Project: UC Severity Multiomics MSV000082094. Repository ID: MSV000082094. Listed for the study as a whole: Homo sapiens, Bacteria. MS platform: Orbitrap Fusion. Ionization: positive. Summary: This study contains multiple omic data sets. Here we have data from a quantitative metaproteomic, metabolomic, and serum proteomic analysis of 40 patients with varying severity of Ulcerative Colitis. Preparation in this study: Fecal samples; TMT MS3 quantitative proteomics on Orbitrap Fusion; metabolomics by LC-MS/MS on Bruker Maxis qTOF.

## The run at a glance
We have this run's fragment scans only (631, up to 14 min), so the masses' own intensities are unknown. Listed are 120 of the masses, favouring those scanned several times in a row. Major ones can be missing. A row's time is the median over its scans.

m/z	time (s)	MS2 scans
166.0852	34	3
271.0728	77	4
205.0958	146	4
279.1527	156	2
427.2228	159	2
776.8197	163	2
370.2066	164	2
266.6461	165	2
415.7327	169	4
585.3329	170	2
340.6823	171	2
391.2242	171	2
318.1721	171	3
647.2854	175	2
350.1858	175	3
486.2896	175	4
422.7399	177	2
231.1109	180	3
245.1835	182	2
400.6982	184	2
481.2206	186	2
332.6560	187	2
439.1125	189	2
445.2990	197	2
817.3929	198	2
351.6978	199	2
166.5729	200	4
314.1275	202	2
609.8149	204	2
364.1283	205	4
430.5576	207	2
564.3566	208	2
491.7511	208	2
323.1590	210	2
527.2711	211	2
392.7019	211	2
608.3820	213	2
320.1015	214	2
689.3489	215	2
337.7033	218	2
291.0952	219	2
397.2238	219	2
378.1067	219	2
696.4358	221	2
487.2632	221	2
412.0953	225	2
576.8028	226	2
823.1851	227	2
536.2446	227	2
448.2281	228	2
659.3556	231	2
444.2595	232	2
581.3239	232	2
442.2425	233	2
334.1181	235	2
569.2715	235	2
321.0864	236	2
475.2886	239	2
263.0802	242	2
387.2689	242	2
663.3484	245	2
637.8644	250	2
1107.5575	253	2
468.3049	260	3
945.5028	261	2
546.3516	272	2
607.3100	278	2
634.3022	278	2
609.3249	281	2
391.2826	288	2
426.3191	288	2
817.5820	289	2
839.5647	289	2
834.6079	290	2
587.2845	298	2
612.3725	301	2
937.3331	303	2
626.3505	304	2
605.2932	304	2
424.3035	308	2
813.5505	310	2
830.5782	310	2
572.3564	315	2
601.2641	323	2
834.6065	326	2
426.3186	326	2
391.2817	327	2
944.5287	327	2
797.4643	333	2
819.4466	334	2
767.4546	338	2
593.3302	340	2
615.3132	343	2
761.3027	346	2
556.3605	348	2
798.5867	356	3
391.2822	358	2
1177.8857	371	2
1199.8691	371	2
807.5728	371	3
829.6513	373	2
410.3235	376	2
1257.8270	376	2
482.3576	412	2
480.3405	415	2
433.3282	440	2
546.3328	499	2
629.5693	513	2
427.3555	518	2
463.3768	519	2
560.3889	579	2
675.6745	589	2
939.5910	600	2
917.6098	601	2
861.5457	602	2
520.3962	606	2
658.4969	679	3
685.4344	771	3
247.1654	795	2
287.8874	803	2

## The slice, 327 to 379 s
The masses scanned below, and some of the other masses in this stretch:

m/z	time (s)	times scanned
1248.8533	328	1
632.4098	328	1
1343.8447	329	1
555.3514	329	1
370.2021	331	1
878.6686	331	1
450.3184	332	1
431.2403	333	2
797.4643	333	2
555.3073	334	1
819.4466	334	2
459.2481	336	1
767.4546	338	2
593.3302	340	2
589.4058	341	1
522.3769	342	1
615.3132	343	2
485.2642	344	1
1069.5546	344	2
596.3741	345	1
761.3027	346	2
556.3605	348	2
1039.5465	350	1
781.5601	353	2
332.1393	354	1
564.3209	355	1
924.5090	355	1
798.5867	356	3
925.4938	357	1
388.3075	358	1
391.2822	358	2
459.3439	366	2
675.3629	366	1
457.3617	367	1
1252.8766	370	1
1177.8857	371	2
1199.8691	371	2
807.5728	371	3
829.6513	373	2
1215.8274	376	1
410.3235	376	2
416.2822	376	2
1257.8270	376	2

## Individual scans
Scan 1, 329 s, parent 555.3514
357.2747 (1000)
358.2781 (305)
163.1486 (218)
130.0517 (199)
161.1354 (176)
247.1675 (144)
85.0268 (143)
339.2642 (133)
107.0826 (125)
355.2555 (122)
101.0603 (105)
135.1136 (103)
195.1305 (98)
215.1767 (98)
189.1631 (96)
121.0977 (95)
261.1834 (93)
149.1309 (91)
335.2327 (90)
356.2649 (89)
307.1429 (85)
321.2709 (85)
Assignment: Best ion formula, uncertain: C30H51O9+. Class: Steroids and steroid derivatives.
Candidates for C30H50O9 [M+H]+, with the chance of each:
  CC(CCC(=O)O)C1CCC2C3CCC4CC(OC5OC(CO)C(O)C(O)C5O)CCC4(C)C3CC(O)C12C (15%)
  chenodeoxycholic acid-3-O-glucoside, CC(CCC(=O)O)C1CCC2C3C(O)CC4CC(OC5OC(CO)C(O)C(O)C5O)CCC4(C)C3CCC12C (5%)
  none of these (80%)
Annotated peaks:
  85.0268 C4H5O2+
  101.0603 C5H9O2+
  149.1309 C11H17+
  163.1486 C12H19+
  189.1631 C14H21+
  215.1767 C16H23+
  247.1675 C16H23O2+
  261.1834 C17H25O2+
  357.2747 C24H37O2+

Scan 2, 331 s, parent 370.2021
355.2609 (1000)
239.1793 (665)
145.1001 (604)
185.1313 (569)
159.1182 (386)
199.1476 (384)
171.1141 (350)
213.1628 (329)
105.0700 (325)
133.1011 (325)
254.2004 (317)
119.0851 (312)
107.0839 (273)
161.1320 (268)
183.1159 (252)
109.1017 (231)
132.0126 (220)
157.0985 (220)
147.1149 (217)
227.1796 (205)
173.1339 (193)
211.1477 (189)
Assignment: Low-mass fragments fit 161.1320 C12H17+, 133.1011 C10H13+, 119.0851 C9H11+, 109.1017 C8H13+, 105.0700 C8H9+.

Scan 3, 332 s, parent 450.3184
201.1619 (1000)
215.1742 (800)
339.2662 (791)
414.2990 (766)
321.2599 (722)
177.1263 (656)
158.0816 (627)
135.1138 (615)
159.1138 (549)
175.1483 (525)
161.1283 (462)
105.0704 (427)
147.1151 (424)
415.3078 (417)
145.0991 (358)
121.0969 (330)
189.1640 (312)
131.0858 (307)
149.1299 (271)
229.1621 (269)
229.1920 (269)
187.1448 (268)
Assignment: Likely Glycoursodeoxycholic acid, CC(CCC(=O)NCC(=O)O)C1CCC2C3C(O)CC4CC(O)CCC4(C)C3CCC12C (C26H43NO5, [M+H]+). Class: Steroids and steroid derivatives.
Candidates for C26H43NO5 [M+H]+, with the chance of each:
  Glycoursodeoxycholic acid, CC(CCC(=O)NCC(=O)O)C1CCC2C3C(O)CC4CC(O)CCC4(C)C3CCC12C (80%)
  glycodeoxycholic acid, CC(CCC(=O)NCC(=O)O)C1CCC2C3CCC4CC(O)CCC4(C)C3CC(O)C12C (3%)
  none of these (17%)
Annotated peaks:
  105.0704 C8H9+
  131.0858 C10H11+
  145.0991 C11H13+
  147.1151 C11H15+
  158.0816 C7H12NO3+ from *C(C)CCC(=O)NCC(=O)O
  175.1483 C13H19+
  177.1263 C12H17O+
  189.1640 C14H21+
  201.1619 C15H21+
  229.1920 C17H25+
  321.2599 C17H37O5+
  339.2662 C24H35O+
  414.2990 C26H40NO3+

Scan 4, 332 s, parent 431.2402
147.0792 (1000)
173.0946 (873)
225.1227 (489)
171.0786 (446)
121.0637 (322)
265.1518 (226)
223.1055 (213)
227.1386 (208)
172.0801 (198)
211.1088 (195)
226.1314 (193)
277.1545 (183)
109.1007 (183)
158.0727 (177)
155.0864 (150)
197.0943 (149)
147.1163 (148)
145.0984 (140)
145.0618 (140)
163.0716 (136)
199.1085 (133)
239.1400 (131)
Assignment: Low-mass fragments fit 147.1163 C11H15+, 109.1007 C8H13+.

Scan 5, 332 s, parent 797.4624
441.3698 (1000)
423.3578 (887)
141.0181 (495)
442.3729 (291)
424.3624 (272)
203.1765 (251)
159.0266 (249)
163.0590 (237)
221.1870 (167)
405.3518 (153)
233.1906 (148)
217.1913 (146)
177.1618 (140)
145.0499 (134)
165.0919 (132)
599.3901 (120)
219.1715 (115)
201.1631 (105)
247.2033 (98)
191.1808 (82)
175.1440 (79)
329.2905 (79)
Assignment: Tentatively Soyasaponin III, CC1(C)CC(O)C2(C)CCC3(C)C(=CCC4C5(C)CCC(OC6OC(C(=O)O)C(O)C(O)C6OC6OC(CO)C(O)C(O)C6O)C(C)(CO)C5CCC43C)C2C1 or a related isomer (C42H68O14, [M+H]+).
Annotated peaks:
  141.0181 C6H5O4+
  145.0499 C6H9O4+
  159.0266 C6H7O5+
  163.0590 C6H11O5+
  177.1618 C13H21+
  201.1631 C15H21+
  219.1715 C15H23O+
  221.1870 C15H25O+
  233.1906 C16H25O+
  247.2033 C17H27O+
  423.3578 C30H47O+
  441.3698 C30H49O2+
  599.3901 C36H55O7+

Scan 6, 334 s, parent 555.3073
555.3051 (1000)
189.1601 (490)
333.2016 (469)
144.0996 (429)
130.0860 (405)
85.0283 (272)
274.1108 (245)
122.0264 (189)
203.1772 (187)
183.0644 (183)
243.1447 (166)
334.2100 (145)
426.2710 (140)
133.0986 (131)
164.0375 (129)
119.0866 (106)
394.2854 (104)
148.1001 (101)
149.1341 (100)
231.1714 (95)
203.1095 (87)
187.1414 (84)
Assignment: Low-mass fragments fit 85.0283 C4H5O2+.

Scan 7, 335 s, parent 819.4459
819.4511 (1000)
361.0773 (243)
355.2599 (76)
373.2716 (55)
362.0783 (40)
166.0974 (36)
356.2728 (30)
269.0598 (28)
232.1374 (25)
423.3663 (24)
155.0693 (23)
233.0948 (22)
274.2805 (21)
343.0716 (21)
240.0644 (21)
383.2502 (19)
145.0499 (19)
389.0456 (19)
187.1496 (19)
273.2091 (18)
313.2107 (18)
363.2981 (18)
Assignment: Comes out with scan 5, and the two masses fit one molecule, C42H68O14, as [M+H]+ there and [M+Na]+ here. That would make the ion C42H68NaO14+.
Candidates for C42H68O14 [M+Na]+, with the chance of each:
  Soyasaponin III, CC1(C)CC(O)C2(C)CCC3(C)C(=CCC4C5(C)CCC(OC6OC(C(=O)O)C(O)C(O)C6OC6OC(CO)C(O)C(O)C6O)C(C)(CO)C5CCC43C)C2C1 (39%)
  CC1(C)CC2C3=CCC4C5(C)CCC(OC6OC(C(=O)O)C(O)C(O)C6OC6OC(CO)C(O)C(O)C6O)C(C)(CO)C5CCC4(C)C3(C)CCC2(C)CC1O (4%)
  none of these (57%)
Annotated peaks:
  145.0499 C6H9O4+
  155.0693 C8H11O3+
  233.0948 C17H13O+
  313.2107 C19H30NaO2+
  361.0773 C14H17O11+
  819.4511 precursor

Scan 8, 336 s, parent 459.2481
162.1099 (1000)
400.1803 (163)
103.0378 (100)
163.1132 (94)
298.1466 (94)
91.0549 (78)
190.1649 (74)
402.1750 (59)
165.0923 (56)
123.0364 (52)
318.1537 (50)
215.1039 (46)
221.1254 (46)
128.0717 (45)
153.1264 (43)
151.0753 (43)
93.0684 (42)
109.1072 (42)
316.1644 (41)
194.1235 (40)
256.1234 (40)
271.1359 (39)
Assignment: Low-mass fragments fit 103.0378 C4H7O3+, 91.0549 C7H7+.

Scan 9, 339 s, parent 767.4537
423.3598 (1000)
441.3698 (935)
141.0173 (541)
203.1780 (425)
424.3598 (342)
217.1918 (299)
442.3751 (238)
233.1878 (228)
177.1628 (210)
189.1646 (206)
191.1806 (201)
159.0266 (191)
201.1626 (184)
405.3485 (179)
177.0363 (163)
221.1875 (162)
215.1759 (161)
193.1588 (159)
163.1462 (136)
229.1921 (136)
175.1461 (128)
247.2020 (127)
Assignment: [M+H]+ of C41H66O13; probably Soyasaponin IV, CC1(C)CC(O)C2(C)CCC3(C)C(=CCC4C5(C)CCC(OC6OC(C(=O)O)C(O)C(O)C6OC6OCC(O)C(O)C6O)C(C)(CO)C5CCC43C)C2C1 or a near isomer.
Candidates for C41H66O13 [M+H]+, with the chance of each:
  Soyasaponin IV, CC1(C)CC(O)C2(C)CCC3(C)C(=CCC4C5(C)CCC(OC6OC(C(=O)O)C(O)C(O)C6OC6OCC(O)C(O)C6O)C(C)(CO)C5CCC43C)C2C1 (31%)
  CC1(C)CC(O)C2(C)CCC3(C)C(=CCC4C5(C)CCC(OC6OC(C(=O)O)C(O)C(O)C6OC6OC(CO)C(O)C6O)C(C)(CO)C5CCC43C)C2C1 (5%)
  none of these (64%)
Annotated peaks:
  141.0173 C6H5O4+
  163.1462 C12H19+
  175.1461 C13H19+
  177.1628 C13H21+
  189.1646 C14H21+
  193.1588 C13H21O+
  201.1626 C15H21+
  203.1780 C15H23+
  221.1875 C15H25O+
  229.1921 C17H25+
  233.1878 C16H25O+
  405.3485 C30H45+
  423.3598 C30H47O+
  441.3698 C30H49O2+

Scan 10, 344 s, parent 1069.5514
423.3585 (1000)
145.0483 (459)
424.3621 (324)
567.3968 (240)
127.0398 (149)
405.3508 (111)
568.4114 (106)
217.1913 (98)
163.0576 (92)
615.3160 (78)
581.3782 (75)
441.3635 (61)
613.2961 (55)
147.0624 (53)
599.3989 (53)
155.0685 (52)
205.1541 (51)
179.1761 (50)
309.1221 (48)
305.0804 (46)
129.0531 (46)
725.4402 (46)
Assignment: [M+H]+ of C54H84O21; probably Soyasaponin bg, CC1=C(O)C(=O)CC(OC2CC(C)(C)CC3C4=CCC5C6(C)CCC(OC7OC(C(=O)O)C(O)C(O)C7OC7OC(CO)C(O)C(O)C7OC7OC(C)C(O)C(O)C7O)C(C)(CO)C6CCC5(C)C4(C)CCC23C)O1 or a near isomer. A better scan would help confirm this.
Annotated peaks:
  129.0531 C6H9O3+
  145.0483 C6H9O4+
  155.0685 C8H11O3+
  305.0804 C19H13O4+
  405.3508 C30H45+
  423.3585 C30H47O+
  599.3989 C29H59O12+
  613.2961 C34H45O10+
  725.4402 C39H65O12+

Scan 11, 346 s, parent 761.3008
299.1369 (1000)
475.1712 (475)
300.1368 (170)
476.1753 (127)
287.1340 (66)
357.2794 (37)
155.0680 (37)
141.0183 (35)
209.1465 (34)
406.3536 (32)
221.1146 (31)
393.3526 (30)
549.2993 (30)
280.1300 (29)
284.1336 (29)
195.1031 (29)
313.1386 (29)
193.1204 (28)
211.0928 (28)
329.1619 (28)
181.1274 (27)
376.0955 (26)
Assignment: Best ion formula, uncertain: C39H45N4O12+.
Annotated peaks:
  299.1369 C17H19N2O3+

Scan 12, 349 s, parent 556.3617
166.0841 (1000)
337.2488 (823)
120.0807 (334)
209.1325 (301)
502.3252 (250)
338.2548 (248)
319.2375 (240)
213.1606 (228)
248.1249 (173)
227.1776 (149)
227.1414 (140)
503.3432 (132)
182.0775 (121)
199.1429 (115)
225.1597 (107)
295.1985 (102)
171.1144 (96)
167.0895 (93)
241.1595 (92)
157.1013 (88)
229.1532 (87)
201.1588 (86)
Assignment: Level 3: C33H49NO6 | [M+H]+ | Phe-CA or isomer | CC(CCC(=O)NC(Cc1ccccc1)C(=O)O)C1CCC2C3C(O)CC4CC(O)CCC4(C)C3CC(O)C12C Alternative with the same formula: Phe-gMCA (CC(CCC(=O)NC(Cc1ccccc1)C(=O)O)C1CCC2C3C(O)C(O)C4CC(O)CCC4(C)C3CCC12C).
Annotated peaks:
  120.0807 C8H10N+
  157.1013 C12H13+
  166.0841 C9H12NO2+
  209.1325 C16H17+
  227.1414 C16H19O+
  227.1776 C17H23+
  241.1595 C17H21O+
  337.2488 C24H33O+

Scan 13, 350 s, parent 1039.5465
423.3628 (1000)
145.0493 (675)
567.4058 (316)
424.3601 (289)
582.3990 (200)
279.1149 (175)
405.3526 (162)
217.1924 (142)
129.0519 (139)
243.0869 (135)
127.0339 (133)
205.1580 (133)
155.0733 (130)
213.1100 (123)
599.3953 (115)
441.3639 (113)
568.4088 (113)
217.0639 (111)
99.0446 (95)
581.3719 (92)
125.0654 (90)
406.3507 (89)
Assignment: [M+H]+ of C53H82O20; probably 3-Rha(1-2)Ara(1-2)GluA-22-DDMP Soyasaponenol B (NMR), CC1=C(O)C(=O)CC(OC2CC(C)(C)CC3C4=CCC5C6(C)CCC(OC7OC(C(=O)O)C(O)C(O)C7OC7OCC(O)C(O)C7OC7OC(C)C(O)C(O)C7O)C(C)(CO)C6CCC5(C)C4(C)CCC23C)O1 or a near isomer.
Annotated peaks:
  99.0446 C5H7O2+
  145.0493 C6H9O4+
  205.1580 C14H21O+
  213.1100 C11H17O4+
  217.0639 C16H9O+
  217.1924 C16H25+
  243.0869 C11H15O6+
  279.1149 C22H15+
  423.3628 C30H47O+

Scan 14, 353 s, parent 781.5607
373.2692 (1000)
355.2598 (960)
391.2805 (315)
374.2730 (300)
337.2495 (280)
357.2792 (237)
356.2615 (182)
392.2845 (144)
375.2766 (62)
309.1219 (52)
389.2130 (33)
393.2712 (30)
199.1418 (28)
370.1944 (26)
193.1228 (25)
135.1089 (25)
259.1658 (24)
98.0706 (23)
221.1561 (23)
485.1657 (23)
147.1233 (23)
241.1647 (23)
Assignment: The ion is C48H77O8+. Class: Steroids and steroid derivatives.
Annotated peaks:
  337.2495 C24H33O+
  355.2598 C24H35O2+
  357.2792 C24H37O2+
  373.2692 C24H37O3+
  391.2805 C24H39O4+

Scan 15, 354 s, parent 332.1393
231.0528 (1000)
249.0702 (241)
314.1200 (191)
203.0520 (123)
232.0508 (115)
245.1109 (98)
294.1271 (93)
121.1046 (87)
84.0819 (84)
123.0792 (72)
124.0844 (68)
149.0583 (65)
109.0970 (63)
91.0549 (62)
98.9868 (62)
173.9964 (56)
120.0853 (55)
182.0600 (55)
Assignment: Likely formula C17H18FN3O3 ([M+H]+, ion C17H19FN3O3+). Much of the strong signal is not assigned to this ion.

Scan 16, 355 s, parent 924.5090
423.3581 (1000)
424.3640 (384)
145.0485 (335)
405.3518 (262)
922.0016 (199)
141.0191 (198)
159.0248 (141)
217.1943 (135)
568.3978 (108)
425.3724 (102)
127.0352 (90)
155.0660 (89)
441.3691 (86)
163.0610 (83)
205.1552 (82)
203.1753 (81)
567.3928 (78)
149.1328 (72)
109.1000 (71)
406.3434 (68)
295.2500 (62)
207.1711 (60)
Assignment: Best ion formula, uncertain: C44H78NO19+.
Candidates for C44H74O19 [M+NH4]+, with the chance of each:
  Trigoneoside IA, CC(CCC1(O)OC2CC3C4CCC5CC(OC6OC(COC7OCC(O)C(O)C7O)C(O)C(O)C6O)C(O)CC5(C)C4CCC3(C)C2C1C)COC1OC(CO)C(O)C(O)C1O (15%)
  CC(CCC1(O)OC2CC3C4CCC5CC(OC6OC(CO)C(OC7OCC(O)C(O)C7O)C(O)C6O)C(O)CC5(C)C4CCC3(C)C2C1C)COC1OC(CO)C(O)C(O)C1O (5%)
  none of these (80%)
Annotated peaks:
  109.1000 C8H13+
  145.0485 C6H9O4+
  149.1328 C11H17+
  217.1943 C16H25+
  405.3518 C30H45+
  406.3434 C29H44N+
  423.3581 C30H47O+
  425.3724 C30H49O+
  441.3691 C30H49O2+
  568.3978 C28H58NO10+

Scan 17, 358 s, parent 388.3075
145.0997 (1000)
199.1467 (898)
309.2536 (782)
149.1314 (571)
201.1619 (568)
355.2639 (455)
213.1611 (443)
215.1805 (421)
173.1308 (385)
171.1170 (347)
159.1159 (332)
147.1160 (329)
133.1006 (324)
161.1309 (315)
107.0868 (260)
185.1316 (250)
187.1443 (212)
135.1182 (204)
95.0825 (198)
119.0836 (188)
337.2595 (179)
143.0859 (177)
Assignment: Low-mass fragments fit 171.1170 C13H15+, 159.1159 C12H15+, 147.1160 C11H15+, 143.0859 C11H11+, 133.1006 C10H13+.

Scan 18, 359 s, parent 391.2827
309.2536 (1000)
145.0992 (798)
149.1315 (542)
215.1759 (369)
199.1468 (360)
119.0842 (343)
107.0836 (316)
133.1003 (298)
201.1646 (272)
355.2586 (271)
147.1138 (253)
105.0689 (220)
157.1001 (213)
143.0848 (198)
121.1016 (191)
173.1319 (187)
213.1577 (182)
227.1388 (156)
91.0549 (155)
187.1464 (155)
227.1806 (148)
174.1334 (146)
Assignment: Tentative: 12-Ketolithocholic acid (C24H38O4, [M+H]+), CC(CCC(=O)O)C1CCC2C3CCC4CC(O)CCC4(C)C3CC(=O)C12C, or a close isomer.
Annotated peaks:
  91.0549 C7H7+
  105.0689 C8H9+
  107.0836 C8H11+
  119.0842 C9H11+
  121.1016 C9H13+
  133.1003 C10H13+
  143.0848 C11H11+
  145.0992 C11H13+
  149.1315 C11H17+
  157.1001 C12H13+
  173.1319 C13H17+
  187.1464 C14H19+
  199.1468 C15H19+
  201.1646 C15H21+
  309.2536 C23H33+
  355.2586 C24H35O2+

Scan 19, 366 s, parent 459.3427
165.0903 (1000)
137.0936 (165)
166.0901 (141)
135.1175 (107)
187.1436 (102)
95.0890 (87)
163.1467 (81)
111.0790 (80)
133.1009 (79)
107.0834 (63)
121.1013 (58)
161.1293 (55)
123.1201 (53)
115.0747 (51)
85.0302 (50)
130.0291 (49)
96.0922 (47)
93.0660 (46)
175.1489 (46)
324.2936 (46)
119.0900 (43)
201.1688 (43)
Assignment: Likely formula C29H46O4 ([M+H]+, ion C29H47O4+). Class: Prenol lipids.
Annotated peaks:
  111.0790 C7H11O+
  115.0747 C6H11O2+
  121.1013 C9H13+
  133.1009 C10H13+
  135.1175 C10H15+
  163.1467 C12H19+
  165.0903 C10H13O2+
  175.1489 C13H19+

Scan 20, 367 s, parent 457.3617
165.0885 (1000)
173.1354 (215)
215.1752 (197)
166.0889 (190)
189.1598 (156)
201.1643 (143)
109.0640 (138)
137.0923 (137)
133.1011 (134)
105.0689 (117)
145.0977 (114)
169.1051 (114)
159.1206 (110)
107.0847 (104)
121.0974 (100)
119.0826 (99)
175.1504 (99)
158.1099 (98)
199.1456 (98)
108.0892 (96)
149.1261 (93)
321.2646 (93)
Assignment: Low-mass fragments fit 133.1011 C10H13+.

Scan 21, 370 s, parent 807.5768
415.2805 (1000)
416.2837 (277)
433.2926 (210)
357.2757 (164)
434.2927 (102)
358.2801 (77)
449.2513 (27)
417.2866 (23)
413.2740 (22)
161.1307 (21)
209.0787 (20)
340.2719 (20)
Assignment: The ion is C48H80NaO8+.

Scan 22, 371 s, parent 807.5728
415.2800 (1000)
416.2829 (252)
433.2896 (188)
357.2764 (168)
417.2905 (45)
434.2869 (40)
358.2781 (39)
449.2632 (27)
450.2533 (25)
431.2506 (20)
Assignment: The ion is C48H80NaO8+. Class: Steroids and steroid derivatives.

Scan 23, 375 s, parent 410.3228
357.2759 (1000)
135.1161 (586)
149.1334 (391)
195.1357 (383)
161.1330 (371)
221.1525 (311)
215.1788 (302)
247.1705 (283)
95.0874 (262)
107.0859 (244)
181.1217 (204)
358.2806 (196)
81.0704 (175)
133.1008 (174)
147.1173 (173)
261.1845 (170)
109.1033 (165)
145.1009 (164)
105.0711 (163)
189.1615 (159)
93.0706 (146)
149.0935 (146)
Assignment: [M+NH4]+ of C24H40O4; probably Deoxycholic acid, CC(CCC(=O)O)C1CCC2C3CCC4CC(O)CCC4(C)C3CC(O)C12C or a near isomer. Class: Steroids and steroid derivatives.
Candidates for C24H40O4 [M+NH4]+, with the chance of each:
  Deoxycholic acid, CC(CCC(=O)O)C1CCC2C3CCC4CC(O)CCC4(C)C3CC(O)C12C (40%)
  Hyodeoxycholic acid, CC(CCC(=O)O)C1CCC2C3CC(O)C4CC(O)CCC4(C)C3CCC12C (8%)
  ChenoDeoxyCholic acid, CC(CCC(=O)O)C1CCC2C3C(O)CC4CC(O)CCC4(C)C3CCC12C (8%)
  CC(CCC(=O)O)C1CCC2C3CCC4CC(O)CCC4(C)C3C(O)CC12C (4%)
  11beta,12beta-Dihydroxy-5beta-cholan-24-oic Acid, CC(CCC(=O)O)C1CCC2C3CCC4CCCCC4(C)C3C(O)C(O)C12C (4%)
  none of these (36%)
Annotated peaks:
  81.0704 C6H9+
  93.0706 C7H9+
  107.0859 C8H11+
  133.1008 C10H13+
  135.1161 C10H15+
  145.1009 C11H13+
  147.1173 C11H15+
  161.1330 C12H17+
  181.1217 C11H17O2+
  189.1615 C14H21+
  195.1357 C12H19O2+
  215.1788 C16H23+
  221.1525 C14H21O2+
  357.2759 C24H37O2+

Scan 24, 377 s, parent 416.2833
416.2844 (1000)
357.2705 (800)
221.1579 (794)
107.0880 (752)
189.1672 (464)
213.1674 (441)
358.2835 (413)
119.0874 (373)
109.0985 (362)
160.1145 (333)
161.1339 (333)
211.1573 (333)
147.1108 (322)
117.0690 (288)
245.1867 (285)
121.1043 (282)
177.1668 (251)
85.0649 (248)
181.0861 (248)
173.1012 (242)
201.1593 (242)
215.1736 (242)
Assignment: Low-mass fragments fit 173.1012 C6H13N4O2+, 147.1108 C6H15N2O2+.

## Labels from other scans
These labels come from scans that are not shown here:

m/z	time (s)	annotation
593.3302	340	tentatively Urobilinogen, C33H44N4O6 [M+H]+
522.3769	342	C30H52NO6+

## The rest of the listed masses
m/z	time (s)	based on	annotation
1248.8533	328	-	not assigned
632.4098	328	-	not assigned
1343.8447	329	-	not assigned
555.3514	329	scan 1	tentatively C30H51O9+
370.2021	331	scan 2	not assigned
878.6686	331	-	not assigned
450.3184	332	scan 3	likely Glycoursodeoxycholic acid, C26H43NO5 [M+H]+
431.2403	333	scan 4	not assigned
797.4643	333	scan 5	tentatively Soyasaponin III or an isomer, C42H68O14 [M+H]+
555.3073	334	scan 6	not assigned
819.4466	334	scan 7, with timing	probably [M+Na]+ of the molecule that gives 797.4643 (tentatively Soyasaponin III or an isomer)
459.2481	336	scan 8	not assigned
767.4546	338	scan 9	likely Soyasaponin IV or an isomer, C41H66O13 [M+H]+
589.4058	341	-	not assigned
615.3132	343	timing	probably [M+Na]+ of the molecule that gives 593.3302 (tentatively Urobilinogen)
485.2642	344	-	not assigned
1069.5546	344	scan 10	likely Soyasaponin bg or an isomer, C54H84O21 [M+H]+
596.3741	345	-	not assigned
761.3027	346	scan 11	tentatively C39H45N4O12+
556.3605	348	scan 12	tentatively Phe-CA or an isomer, C33H49NO6 [M+H]+
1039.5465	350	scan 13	likely 3-Rha(1-2)Ara(1-2)GluA-22-DDMP Soyasaponenol B (NMR) or an isomer, C53H82O20 [M+H]+
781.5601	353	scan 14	C48H77O8+
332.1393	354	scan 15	probably C17H18FN3O3 [M+H]+ (the spectrum may be mixed)
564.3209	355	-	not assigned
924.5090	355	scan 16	tentatively C44H78NO19+
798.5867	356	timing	probably [2M+NH4]+ of the molecule that gives 391.2822 (tentatively 12-Ketolithocholic acid or an isomer)
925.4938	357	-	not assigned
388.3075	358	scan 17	not assigned
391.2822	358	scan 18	tentatively 12-Ketolithocholic acid or an isomer, C24H38O4 [M+H]+
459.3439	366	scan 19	probably C29H46O4 [M+H]+
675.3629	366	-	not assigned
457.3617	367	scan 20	not assigned
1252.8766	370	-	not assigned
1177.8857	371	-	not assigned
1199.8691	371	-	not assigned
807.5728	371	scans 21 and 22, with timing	probably [2M+Na]+ of the molecule that gives 410.3235 (likely Deoxycholic acid or an isomer)
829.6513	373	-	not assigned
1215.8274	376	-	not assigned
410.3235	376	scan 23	likely Deoxycholic acid or an isomer, C24H40O4 [M+NH4]+
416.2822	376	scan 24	not assigned
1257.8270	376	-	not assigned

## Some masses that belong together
- At 333 s, 2 masses probably come from one molecule, tentatively Soyasaponin III or an isomer (C42H68O14): 797.4643 [M+H]+ and 819.4466 [M+Na]+.
- At 340 s, 2 masses probably come from one molecule, tentatively Urobilinogen (C33H44N4O6): 593.3302 [M+H]+ and 615.3132 [M+Na]+.
- At 358 s, 2 masses probably come from one molecule, tentatively 12-Ketolithocholic acid or an isomer (C24H38O4): 391.2822 [M+H]+ and 798.5867 [2M+NH4]+.
- At 376 s, 2 masses probably come from one molecule, likely Deoxycholic acid or an isomer (C24H40O4): 410.3235 [M+NH4]+ and 807.5728 [2M+Na]+.